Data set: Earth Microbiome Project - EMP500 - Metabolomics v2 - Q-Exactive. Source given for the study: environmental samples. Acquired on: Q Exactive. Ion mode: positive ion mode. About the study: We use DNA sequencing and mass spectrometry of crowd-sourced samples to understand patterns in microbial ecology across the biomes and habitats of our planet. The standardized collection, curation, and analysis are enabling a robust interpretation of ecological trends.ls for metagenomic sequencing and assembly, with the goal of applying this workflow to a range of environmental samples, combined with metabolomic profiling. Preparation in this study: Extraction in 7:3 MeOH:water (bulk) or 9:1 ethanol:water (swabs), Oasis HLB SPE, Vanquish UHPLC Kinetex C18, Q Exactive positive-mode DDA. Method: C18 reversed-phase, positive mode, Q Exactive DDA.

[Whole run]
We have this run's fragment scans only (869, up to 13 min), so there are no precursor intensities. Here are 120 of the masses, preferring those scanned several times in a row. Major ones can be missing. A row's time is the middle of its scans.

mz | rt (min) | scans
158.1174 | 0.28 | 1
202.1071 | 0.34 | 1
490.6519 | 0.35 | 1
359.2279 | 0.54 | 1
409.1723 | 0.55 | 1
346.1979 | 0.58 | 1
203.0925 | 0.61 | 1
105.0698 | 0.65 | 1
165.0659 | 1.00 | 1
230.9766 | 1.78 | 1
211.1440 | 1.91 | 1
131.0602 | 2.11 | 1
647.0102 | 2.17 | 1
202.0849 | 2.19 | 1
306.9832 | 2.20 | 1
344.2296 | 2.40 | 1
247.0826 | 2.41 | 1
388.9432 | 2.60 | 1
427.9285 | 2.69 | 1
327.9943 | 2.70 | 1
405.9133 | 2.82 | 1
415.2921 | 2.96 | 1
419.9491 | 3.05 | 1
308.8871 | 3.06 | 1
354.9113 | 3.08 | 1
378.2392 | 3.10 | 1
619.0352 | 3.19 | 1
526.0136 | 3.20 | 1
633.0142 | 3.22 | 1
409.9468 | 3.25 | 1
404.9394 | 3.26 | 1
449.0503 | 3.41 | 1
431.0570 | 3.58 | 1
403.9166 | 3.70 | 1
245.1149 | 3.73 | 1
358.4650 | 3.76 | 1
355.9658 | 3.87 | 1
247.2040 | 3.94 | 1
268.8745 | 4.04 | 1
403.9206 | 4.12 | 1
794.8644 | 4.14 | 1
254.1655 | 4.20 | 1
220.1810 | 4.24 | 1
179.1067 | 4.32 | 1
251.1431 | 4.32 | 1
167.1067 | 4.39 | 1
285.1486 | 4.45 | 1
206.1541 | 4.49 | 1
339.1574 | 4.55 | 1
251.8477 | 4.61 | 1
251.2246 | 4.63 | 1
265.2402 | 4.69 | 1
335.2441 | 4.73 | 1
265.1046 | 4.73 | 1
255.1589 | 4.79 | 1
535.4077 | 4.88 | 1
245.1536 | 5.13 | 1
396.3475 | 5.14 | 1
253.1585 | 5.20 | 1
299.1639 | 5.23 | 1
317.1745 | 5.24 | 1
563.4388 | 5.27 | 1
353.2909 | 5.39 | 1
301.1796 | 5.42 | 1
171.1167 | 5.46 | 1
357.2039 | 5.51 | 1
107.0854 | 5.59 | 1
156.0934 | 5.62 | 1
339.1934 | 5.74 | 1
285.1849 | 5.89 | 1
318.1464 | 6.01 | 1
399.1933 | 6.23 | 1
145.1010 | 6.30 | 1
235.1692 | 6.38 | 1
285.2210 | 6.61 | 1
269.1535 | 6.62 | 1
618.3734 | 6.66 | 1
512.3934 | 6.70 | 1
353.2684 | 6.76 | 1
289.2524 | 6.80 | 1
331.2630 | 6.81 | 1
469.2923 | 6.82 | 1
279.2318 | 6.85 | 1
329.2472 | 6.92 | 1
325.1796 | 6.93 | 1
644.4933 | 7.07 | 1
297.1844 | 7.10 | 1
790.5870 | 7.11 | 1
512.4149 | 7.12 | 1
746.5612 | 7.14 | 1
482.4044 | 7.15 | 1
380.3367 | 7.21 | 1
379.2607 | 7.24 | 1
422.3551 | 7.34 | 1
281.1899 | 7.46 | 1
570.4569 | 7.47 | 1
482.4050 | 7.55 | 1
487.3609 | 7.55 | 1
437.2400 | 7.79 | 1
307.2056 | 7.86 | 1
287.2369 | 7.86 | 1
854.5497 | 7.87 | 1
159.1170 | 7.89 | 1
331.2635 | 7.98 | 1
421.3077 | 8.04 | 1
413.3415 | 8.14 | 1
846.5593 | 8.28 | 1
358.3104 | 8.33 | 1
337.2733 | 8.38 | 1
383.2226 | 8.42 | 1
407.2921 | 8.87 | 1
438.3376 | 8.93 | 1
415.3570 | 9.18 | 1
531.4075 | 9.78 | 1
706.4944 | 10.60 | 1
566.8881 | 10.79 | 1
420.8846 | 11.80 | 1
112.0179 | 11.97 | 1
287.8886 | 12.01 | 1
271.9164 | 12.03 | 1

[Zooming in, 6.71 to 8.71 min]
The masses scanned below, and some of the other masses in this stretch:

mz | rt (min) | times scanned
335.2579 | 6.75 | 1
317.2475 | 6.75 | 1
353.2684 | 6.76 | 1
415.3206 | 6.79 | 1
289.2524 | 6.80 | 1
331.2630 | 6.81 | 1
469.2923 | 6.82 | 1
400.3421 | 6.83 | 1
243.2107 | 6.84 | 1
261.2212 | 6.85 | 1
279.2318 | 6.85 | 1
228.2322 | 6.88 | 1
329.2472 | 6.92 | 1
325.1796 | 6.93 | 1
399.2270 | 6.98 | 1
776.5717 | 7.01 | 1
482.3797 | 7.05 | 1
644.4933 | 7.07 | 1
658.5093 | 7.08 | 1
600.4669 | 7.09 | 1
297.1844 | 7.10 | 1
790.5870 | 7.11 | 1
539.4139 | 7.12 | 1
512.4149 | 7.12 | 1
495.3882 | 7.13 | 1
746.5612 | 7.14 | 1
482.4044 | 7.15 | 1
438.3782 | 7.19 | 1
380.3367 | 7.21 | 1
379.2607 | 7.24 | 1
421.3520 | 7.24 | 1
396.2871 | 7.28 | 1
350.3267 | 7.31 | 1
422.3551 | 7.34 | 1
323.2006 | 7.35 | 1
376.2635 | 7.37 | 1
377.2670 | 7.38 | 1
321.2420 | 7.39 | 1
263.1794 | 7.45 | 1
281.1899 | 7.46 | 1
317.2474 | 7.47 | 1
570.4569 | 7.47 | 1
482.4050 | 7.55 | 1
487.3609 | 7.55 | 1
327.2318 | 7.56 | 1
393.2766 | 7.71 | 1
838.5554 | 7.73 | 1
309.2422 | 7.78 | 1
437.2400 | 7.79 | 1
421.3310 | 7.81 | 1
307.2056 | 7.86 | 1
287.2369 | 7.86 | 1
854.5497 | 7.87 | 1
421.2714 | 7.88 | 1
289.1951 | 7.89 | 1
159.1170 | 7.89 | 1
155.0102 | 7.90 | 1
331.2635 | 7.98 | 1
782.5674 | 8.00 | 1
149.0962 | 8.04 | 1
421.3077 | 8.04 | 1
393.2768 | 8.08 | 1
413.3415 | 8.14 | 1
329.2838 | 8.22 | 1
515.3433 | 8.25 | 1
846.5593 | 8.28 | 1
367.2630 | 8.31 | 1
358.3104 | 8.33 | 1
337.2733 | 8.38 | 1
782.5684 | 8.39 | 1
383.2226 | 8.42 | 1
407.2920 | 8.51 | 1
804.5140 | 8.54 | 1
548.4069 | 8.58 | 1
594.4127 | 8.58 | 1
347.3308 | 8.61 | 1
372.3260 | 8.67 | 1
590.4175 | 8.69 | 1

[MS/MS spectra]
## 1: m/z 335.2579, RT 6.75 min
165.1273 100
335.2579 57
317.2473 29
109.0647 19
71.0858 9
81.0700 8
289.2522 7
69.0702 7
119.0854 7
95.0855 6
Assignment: The ion is C21H35O3+.
Peak assignments:
  69.0702: C5H9+
  71.0858: C5H11+
  81.0700: C6H9+
  95.0855: C7H11+
  109.0647: C7H9O+
  119.0854: C9H11+
  165.1273: C11H17O+
  289.2522: C20H33O+ (CH2O2 lost)
  317.2473: C21H33O2+ (H2O lost)
  335.2579: C21H35O3+ (precursor)

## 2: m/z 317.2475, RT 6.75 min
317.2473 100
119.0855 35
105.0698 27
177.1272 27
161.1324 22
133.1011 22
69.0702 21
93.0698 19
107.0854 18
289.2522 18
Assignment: The ion is C21H33O2+.
Peak assignments:
  69.0702: C5H9+
  93.0698: C7H9+
  105.0698: C8H9+
  107.0854: C8H11+
  119.0855: C9H11+
  133.1011: C10H13+
  161.1324: C12H17+
  177.1272: C12H17O+
  289.2522: C20H33O+ (CO lost)
  317.2473: C21H33O2+ (precursor)

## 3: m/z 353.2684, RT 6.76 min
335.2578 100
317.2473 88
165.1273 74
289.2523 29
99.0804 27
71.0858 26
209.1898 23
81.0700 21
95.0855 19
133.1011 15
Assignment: Level 3: related to FA 18:2;O, with +C3H4O (+56.0262 Da). So [M+H]+ of C21H36O4. The link is tentative.
Peak assignments:
  71.0858: C5H11+
  81.0700: C6H9+
  95.0855: C7H11+
  99.0804: C6H11O+
  133.1011: C10H13+
  165.1273: C11H17O+
  289.2523: C20H33O+ (CH2O2 + H2O lost)
  317.2473: C21H33O2+ (2 H2O lost)
  335.2578: C21H35O3+ (H2O lost)

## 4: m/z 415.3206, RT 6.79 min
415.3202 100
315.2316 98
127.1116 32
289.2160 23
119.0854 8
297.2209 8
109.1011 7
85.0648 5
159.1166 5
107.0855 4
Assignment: The ion is C27H43O3+. Likely class: Steroids and steroid derivatives.
Peak assignments:
  85.0648: C5H9O+
  107.0855: C8H11+
  109.1011: C8H13+
  119.0854: C9H11+
  127.1116: C8H15O+
  159.1166: C12H15+
  289.2160: C19H29O2+
  297.2209: C21H29O+
  315.2316: C21H31O2+
  415.3202: C27H43O3+ (precursor)

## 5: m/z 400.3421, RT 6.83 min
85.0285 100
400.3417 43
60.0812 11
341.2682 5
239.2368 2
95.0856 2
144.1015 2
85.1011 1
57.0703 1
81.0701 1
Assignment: The ion is C23H46NO4+. Likely class: Fatty Acyls.
Peak assignments:
  60.0812: C3H10N+
  85.0285: C4H5O2+
  341.2682: C20H37O4+ (C3H9N lost)
  400.3417: C23H46NO4+ (precursor)

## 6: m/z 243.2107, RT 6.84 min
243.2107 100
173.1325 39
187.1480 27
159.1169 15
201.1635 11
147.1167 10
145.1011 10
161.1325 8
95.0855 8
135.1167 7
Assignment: The ion is C18H27+.
Peak assignments:
  95.0855: C7H11+
  135.1167: C10H15+
  145.1011: C11H13+ (C7H14 lost)
  147.1167: C11H15+ (C7H12 lost)
  159.1169: C12H15+ (C6H12 lost)
  161.1325: C12H17+ (C6H10 lost)
  173.1325: C13H17+ (C5H10 lost)
  187.1480: C14H19+ (C4H8 lost)
  201.1635: C15H21+ (C3H6 lost)
  243.2107: C18H27+ (precursor)

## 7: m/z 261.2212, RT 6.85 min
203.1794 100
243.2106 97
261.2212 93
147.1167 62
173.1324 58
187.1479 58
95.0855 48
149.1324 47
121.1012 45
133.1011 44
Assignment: The ion is C18H29O+.
Peak assignments:
  95.0855: C7H11+
  121.1012: C9H13+
  133.1011: C10H13+
  147.1167: C11H15+
  149.1324: C11H17+
  173.1324: C13H17+ (C5H12O lost)
  187.1479: C14H19+ (C4H10O lost)
  203.1794: C15H23+ (C3H6O lost)
  243.2106: C18H27+ (H2O lost)
  261.2212: C18H29O+ (precursor)

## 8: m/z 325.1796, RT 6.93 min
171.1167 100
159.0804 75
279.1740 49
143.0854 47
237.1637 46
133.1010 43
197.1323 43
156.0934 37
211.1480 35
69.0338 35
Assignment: The ion is C21H25O3+.
Peak assignments:
  69.0338: C4H5O+
  133.1010: C10H13+
  143.0854: C11H11+
  156.0934: C12H12+•
  159.0804: C11H11O+
  171.1167: C13H15+
  197.1323: C15H17+
  211.1480: C16H19+
  237.1637: C18H21+ (C3H4O3 lost)
  279.1740: C20H23O+ (CH2O2 lost)

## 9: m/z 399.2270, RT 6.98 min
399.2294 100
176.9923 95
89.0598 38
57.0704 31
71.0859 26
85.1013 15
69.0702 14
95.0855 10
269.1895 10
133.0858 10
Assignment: Fragments with one fitting formula: 133.0858 C6H13O3+, 95.0855 C7H11+, 89.0598 C4H9O2+, 85.1013 C6H13+, 71.0859 C5H11+, 69.0702 C5H9+. Possible markers: 89.0598 (polyethylene glycol unit).

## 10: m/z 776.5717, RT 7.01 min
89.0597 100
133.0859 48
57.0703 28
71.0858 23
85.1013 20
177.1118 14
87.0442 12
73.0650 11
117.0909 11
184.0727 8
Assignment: Likely formula C38H78O14 ([M+NH4]+, ion C38H82NO14+). Likely class: Organooxygen compounds.
Peak assignments:
  57.0703: C4H9+
  71.0858: C5H11+
  73.0650: C4H9O+
  85.1013: C6H13+
  87.0442: C4H7O2+
  89.0597: C4H9O2+
  117.0909: C6H13O2+
  133.0859: C6H13O3+
  177.1118: C8H17O4+
Ranked candidates for C38H78O14 [M+NH4]+:
  0.47 CCCCCCCCCCCCOCCOCCOCCOCCOCCOCCOCCOCCOCCOCCOCCOCCOCCO
  0.53 something else

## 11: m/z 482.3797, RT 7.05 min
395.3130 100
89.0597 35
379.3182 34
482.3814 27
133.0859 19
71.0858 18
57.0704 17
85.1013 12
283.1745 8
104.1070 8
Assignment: Fragments with one fitting formula: 133.0859 C6H13O3+, 104.1070 C5H14NO+, 89.0597 C4H9O2+, 85.1013 C6H13+, 71.0858 C5H11+. Possible markers: 133.0859 (polyethylene glycol unit), 89.0597 (polyethylene glycol unit).

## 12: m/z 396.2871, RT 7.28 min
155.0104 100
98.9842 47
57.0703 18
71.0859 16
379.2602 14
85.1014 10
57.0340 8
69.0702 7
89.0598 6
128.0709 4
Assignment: The ion is C19H43NO5P+.
Peak assignments:
  57.0340: C3H5O+
  57.0703: C4H9+
  69.0702: C5H9+
  71.0859: C5H11+
  85.1014: C6H13+
  98.9842: H4O4P+
  155.0104: C3H8O5P+
  379.2602: C19H40O5P+ (NH3 lost)
Ranked candidates for C19H39O5P [M+NH4]+:
  0.18 CCCCCCCCCCCCCCCCOCC1COP(=O)(O)O1
  0.82 something else

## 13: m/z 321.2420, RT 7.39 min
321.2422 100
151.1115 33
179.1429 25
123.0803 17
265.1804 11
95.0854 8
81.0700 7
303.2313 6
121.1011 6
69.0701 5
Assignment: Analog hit: FA 18:3;O | [M+H-H2O]+ | delta +44.0262 | +C2H4O. That gives C20H33O3+. The formula is firmer than the structure.
Peak assignments:
  69.0701: C5H9+
  81.0700: C6H9+
  95.0854: C7H11+
  121.1011: C9H13+
  123.0803: C8H11O+
  151.1115: C10H15O+
  179.1429: C12H19O+
  265.1804: C16H25O3+ (C4H8 lost)
  303.2313: C20H31O2+ (H2O lost)
  321.2422: C20H33O3+ (precursor)

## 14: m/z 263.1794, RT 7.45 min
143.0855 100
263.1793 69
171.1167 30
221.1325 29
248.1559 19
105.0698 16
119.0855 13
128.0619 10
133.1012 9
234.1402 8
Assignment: The ion is C20H23+.
Peak assignments:
  105.0698: C8H9+
  119.0855: C9H11+
  133.1012: C10H13+
  143.0855: C11H11+
  171.1167: C13H15+ (C7H8 lost)
  221.1325: C17H17+ (C3H6 lost)
  248.1559: C19H20+•
  263.1793: C20H23+ (precursor)

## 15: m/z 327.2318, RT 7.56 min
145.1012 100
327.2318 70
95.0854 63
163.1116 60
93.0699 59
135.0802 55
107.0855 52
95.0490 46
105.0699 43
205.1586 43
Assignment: The ion is C22H31O2+.
Peak assignments:
  93.0699: C7H9+
  95.0490: C6H7O+
  95.0854: C7H11+
  105.0699: C8H9+
  107.0855: C8H11+
  135.0802: C9H11O+
  145.1012: C11H13+
  163.1116: C11H15O+
  205.1586: C14H21O+
  327.2318: C22H31O2+ (precursor)

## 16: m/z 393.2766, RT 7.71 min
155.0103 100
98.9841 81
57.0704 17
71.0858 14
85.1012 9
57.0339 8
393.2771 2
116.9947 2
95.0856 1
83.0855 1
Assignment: The ion is C20H42O5P+.
Peak assignments:
  57.0339: C3H5O+
  57.0704: C4H9+
  71.0858: C5H11+
  85.1012: C6H13+
  98.9841: H4O4P+
  155.0103: C3H8O5P+
  393.2771: C20H42O5P+ (precursor)
Ranked candidates for C20H41O5P [M+H]+:
  0.14 CCCCCCCCCCCCCCCCCOCC1COP(=O)(O)O1
  0.04 CC(C)CCCCCCCCCCCCCCOCC1COP(=O)(O)O1 (in silico)
  0.82 something else

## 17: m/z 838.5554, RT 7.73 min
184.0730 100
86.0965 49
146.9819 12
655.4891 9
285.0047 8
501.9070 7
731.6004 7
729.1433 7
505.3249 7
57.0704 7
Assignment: The ion is C46H81NO10P+. Likely class: Glycerophospholipids.
Peak assignments:
  57.0704: C4H9+
  86.0965: C5H12N+
  184.0730: C5H15NO4P+
  655.4891: C34H72O9P+

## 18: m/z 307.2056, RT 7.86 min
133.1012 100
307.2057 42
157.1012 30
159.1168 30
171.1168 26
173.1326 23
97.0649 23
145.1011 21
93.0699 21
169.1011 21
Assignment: The ion is C22H27O+.
Peak assignments:
  93.0699: C7H9+
  97.0649: C6H9O+
  133.1012: C10H13+
  145.1011: C11H13+
  157.1012: C12H13+
  159.1168: C12H15+
  169.1011: C13H13+
  171.1168: C13H15+
  173.1326: C13H17+
  307.2057: C22H27O+ (precursor)

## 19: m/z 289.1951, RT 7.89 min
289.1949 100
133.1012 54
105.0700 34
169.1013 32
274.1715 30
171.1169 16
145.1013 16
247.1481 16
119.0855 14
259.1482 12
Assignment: Best ion formula, uncertain: C22H25+.
Peak assignments:
  105.0700: C8H9+
  119.0855: C9H11+
  133.1012: C10H13+
  145.1013: C11H13+
  169.1013: C13H13+
  171.1169: C13H15+
  247.1481: C19H19+ (C3H6 lost)
  259.1482: C20H19+ (C2H6 lost)
  274.1715: C21H22+•
  289.1949: C22H25+ (precursor)

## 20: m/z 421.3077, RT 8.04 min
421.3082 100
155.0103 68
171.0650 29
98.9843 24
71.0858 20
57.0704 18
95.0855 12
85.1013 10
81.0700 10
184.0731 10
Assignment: The ion is C27H42NaO2+. Likely class: Steroids and steroid derivatives. This ion alone may not settle the call.
Peak assignments:
  57.0704: C4H9+
  71.0858: C5H11+
  81.0700: C6H9+
  85.1013: C6H13+
  95.0855: C7H11+
  421.3082: C27H42NaO2+ (precursor)

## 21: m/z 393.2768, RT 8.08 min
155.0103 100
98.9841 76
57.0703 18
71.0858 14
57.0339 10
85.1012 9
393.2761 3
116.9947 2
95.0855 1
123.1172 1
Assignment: The ion is C20H42O5P+.
Peak assignments:
  57.0339: C3H5O+
  57.0703: C4H9+
  71.0858: C5H11+
  85.1012: C6H13+
  98.9841: H4O4P+
  155.0103: C3H8O5P+
  393.2761: C20H42O5P+ (precursor)
Ranked candidates for C20H41O5P [M+H]+:
  0.14 CCCCCCCCCCCCCCCCCOCC1COP(=O)(O)O1
  0.04 CC(C)CCCCCCCCCCCCCCOCC1COP(=O)(O)O1 (in silico)
  0.82 something else

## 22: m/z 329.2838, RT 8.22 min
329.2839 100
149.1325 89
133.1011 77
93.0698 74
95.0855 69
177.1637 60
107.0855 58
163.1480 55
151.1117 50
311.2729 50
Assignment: The ion is C23H37O+.
Peak assignments:
  93.0698: C7H9+
  95.0855: C7H11+
  107.0855: C8H11+
  133.1011: C10H13+
  149.1325: C11H17+
  151.1117: C10H15O+
  163.1480: C12H19+
  177.1637: C13H21+
  311.2729: C23H35+ (H2O lost)
  329.2839: C23H37O+ (precursor)

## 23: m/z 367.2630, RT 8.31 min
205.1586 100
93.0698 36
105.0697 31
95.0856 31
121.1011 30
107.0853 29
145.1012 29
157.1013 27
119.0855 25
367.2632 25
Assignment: The ion is C25H35O2+.
Peak assignments:
  93.0698: C7H9+
  95.0856: C7H11+
  105.0697: C8H9+
  107.0853: C8H11+
  119.0855: C9H11+
  121.1011: C9H13+
  145.1012: C11H13+
  157.1013: C12H13+
  205.1586: C14H21O+
  367.2632: C25H35O2+ (precursor)
Ranked candidates:
  0.19 CC(C=O)=CC=CC=C(C)C=CC=C(C)C=CC1C(C)=CC(O)CC1(C)C as [M+H]+
  0.08 CC(C=O)=CC=CC=C(C)C=CC=C(C)C=CC1(O)C(C)(C)CCCC1(C)O as [M+H-H2O]+
  0.73 something else

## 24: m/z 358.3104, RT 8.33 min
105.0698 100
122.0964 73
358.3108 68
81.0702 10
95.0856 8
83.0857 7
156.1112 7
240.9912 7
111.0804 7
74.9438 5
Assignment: Likely formula C24H39NO ([M+H]+, ion C24H40NO+).
Peak assignments:
  81.0702: C6H9+
  83.0857: C6H11+
  95.0856: C7H11+
  105.0698: C8H9+
  111.0804: C7H11O+
  122.0964: C8H12N+
  358.3108: C24H40NO+ (precursor)

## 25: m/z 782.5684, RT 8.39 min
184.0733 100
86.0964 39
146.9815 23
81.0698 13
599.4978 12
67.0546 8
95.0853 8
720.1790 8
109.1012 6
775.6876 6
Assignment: The ion is C42H82NNaO8P+. Likely class: Glycerophospholipids.
Peak assignments:
  67.0546: C5H7+
  81.0698: C6H9+
  86.0964: C5H12N+
  95.0853: C7H11+
  109.1012: C8H13+
  146.9815: C2H5NaO4P+

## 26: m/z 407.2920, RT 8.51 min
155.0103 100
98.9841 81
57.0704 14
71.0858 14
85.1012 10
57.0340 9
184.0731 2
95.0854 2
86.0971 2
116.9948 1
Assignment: Likely formula C21H43O5P ([M+H]+, ion C21H44O5P+). Likely class: Organic phosphoric acids and derivatives.
Peak assignments:
  57.0340: C3H5O+
  57.0704: C4H9+
  71.0858: C5H11+
  85.1012: C6H13+
  98.9841: H4O4P+
  155.0103: C3H8O5P+
Ranked candidates for C21H43O5P [M+H]+:
  0.25 CCCCCCCCCCCCCCCCCCOCC1COP(=O)(O)O1
  0.05 CCCCCCCCCCCCCCCCCCOP1(=O)OCC(CO)O1 (in silico)
  0.70 something else

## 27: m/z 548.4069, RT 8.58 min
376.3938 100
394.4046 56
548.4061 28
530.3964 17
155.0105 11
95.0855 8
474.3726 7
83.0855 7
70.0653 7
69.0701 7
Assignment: [M+H]+ of LPE O-24:2, C29H58NO6P.
Peak assignments:
  69.0701: C5H9+
  70.0653: C4H8N+
  83.0855: C6H11+
  95.0855: C7H11+
  155.0105: C3H8O5P+
  376.3938: C26H50N+
  394.4046: C26H52NO+
  530.3964: C29H57NO5P+ (H2O lost)
  548.4061: C29H59NO6P+ (precursor)

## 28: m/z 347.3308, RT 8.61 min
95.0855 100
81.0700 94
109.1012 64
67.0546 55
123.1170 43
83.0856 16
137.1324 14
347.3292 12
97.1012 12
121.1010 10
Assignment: The ion is C24H43O+.
Peak assignments:
  67.0546: C5H7+
  81.0700: C6H9+
  83.0856: C6H11+
  95.0855: C7H11+
  97.1012: C7H13+
  109.1012: C8H13+
  121.1010: C9H13+
  123.1170: C9H15+
  137.1324: C10H17+
  347.3292: C24H43O+ (precursor)

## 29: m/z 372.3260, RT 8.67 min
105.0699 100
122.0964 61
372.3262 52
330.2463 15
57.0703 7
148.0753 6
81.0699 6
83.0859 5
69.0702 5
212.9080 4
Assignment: Likely formula C25H41NO ([M+H]+, ion C25H42NO+). Likely class: Benzene and substituted derivatives.
Peak assignments:
  57.0703: C4H9+
  69.0702: C5H9+
  81.0699: C6H9+
  83.0859: C6H11+
  105.0699: C8H9+
  122.0964: C8H12N+
  148.0753: C9H10NO+
  372.3262: C25H42NO+ (precursor)

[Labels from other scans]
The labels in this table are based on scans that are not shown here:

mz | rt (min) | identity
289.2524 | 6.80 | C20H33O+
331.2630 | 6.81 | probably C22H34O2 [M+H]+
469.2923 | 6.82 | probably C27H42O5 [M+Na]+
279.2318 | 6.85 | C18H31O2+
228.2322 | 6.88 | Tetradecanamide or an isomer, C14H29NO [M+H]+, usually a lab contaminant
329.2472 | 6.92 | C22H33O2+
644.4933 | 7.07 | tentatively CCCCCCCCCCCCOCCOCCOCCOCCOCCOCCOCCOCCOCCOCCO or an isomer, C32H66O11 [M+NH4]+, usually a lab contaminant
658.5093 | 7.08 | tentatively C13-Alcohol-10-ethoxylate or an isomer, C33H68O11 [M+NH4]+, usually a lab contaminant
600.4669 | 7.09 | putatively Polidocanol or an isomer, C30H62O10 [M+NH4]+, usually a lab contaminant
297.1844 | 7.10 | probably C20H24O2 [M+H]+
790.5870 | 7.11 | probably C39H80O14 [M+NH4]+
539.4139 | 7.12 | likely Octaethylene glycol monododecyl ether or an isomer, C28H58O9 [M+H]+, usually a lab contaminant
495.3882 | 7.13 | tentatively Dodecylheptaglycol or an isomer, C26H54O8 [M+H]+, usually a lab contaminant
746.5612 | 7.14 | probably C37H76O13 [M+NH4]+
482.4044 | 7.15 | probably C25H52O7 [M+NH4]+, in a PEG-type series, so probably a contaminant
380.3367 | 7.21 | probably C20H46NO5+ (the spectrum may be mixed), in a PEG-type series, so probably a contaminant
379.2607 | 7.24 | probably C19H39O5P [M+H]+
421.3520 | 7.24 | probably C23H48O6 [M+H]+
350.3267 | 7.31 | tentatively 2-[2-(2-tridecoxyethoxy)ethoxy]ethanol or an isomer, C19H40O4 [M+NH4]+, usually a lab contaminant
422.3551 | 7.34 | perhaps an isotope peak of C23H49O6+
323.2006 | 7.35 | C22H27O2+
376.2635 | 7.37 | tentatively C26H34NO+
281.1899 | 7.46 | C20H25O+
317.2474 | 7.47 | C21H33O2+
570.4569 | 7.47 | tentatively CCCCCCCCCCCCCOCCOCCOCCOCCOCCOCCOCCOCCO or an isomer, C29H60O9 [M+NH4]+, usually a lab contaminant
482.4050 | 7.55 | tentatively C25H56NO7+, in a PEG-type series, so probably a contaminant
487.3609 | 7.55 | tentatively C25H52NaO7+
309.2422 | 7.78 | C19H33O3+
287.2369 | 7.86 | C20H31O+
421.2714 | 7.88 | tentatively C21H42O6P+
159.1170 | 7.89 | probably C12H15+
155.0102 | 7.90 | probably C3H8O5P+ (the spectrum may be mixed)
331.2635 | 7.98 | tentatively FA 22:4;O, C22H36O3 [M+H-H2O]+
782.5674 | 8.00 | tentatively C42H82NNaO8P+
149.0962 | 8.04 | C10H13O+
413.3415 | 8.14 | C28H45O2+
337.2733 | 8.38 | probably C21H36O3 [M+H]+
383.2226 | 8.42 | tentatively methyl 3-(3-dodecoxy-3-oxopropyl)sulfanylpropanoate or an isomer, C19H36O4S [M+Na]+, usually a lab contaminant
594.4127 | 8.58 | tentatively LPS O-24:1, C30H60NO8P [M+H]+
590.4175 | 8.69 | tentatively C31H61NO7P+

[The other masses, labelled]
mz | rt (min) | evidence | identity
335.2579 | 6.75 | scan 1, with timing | probably [M+H-H2O]+ of the molecule that gives 353.2684 (C21H36O4)
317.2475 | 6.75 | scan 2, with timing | probably [M+H-2H2O]+ of the molecule that gives 353.2684 (C21H36O4)
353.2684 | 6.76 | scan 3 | probably C21H36O4 [M+H]+
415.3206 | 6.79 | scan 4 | C27H43O3+
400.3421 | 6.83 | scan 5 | C23H46NO4+
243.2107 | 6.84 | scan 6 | C18H27+
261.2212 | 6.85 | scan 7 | C18H29O+
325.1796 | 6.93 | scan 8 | C21H25O3+
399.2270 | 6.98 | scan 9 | unknown
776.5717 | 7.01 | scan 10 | probably C38H78O14 [M+NH4]+, in a PEG-type series, so probably a contaminant
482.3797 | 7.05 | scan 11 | unknown
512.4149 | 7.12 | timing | probably [M+NH4]+ of the molecule that gives 495.3882 (tentatively Dodecylheptaglycol or an isomer), usually a lab contaminant
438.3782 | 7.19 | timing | probably [M+NH4]+ of the molecule that gives 421.3520 (C23H48O6)
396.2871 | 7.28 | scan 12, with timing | probably [M+NH4]+ of the molecule that gives 379.2607 (C19H39O5P)
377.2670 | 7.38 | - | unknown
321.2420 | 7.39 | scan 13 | C20H33O3+
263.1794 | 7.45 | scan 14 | C20H23+
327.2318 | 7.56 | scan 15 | C22H31O2+
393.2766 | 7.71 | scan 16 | C20H42O5P+
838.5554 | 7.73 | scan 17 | C46H81NO10P+
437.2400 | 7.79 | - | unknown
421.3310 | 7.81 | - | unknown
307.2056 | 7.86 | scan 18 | C22H27O+
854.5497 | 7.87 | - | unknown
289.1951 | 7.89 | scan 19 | tentatively C22H25+
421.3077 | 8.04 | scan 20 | probably C27H42NaO2+
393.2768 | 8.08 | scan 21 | C20H42O5P+
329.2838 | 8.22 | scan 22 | C23H37O+
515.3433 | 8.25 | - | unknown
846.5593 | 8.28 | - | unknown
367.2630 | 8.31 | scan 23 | C25H35O2+
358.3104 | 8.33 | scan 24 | probably C24H39NO [M+H]+
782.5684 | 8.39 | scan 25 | C42H82NNaO8P+
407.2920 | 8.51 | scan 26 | probably C21H43O5P [M+H]+
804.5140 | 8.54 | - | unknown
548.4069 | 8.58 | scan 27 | LPE O-24:2, C29H58NO6P [M+H]+
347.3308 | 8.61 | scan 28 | C24H43O+
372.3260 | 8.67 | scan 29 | probably C25H41NO [M+H]+

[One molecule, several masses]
- At 6.76 min, 3 masses probably come from one molecule, C21H36O4: 353.2684 [M+H]+, 335.2579 [M+H-H2O]+ and 317.2475 [M+H-2H2O]+.
- At 7.13 min, 2 masses probably come from one molecule, tentatively Dodecylheptaglycol or an isomer (C26H54O8), usually a lab contaminant: 495.3882 [M+H]+ and 512.4149 [M+NH4]+.
- At 7.24 min, 2 masses probably come from one molecule, C19H39O5P: 379.2607 [M+H]+ and 396.2871 [M+NH4]+.
- At 7.24 min, 2 masses probably come from one molecule, C23H48O6: 421.3520 [M+H]+ and 438.3782 [M+NH4]+.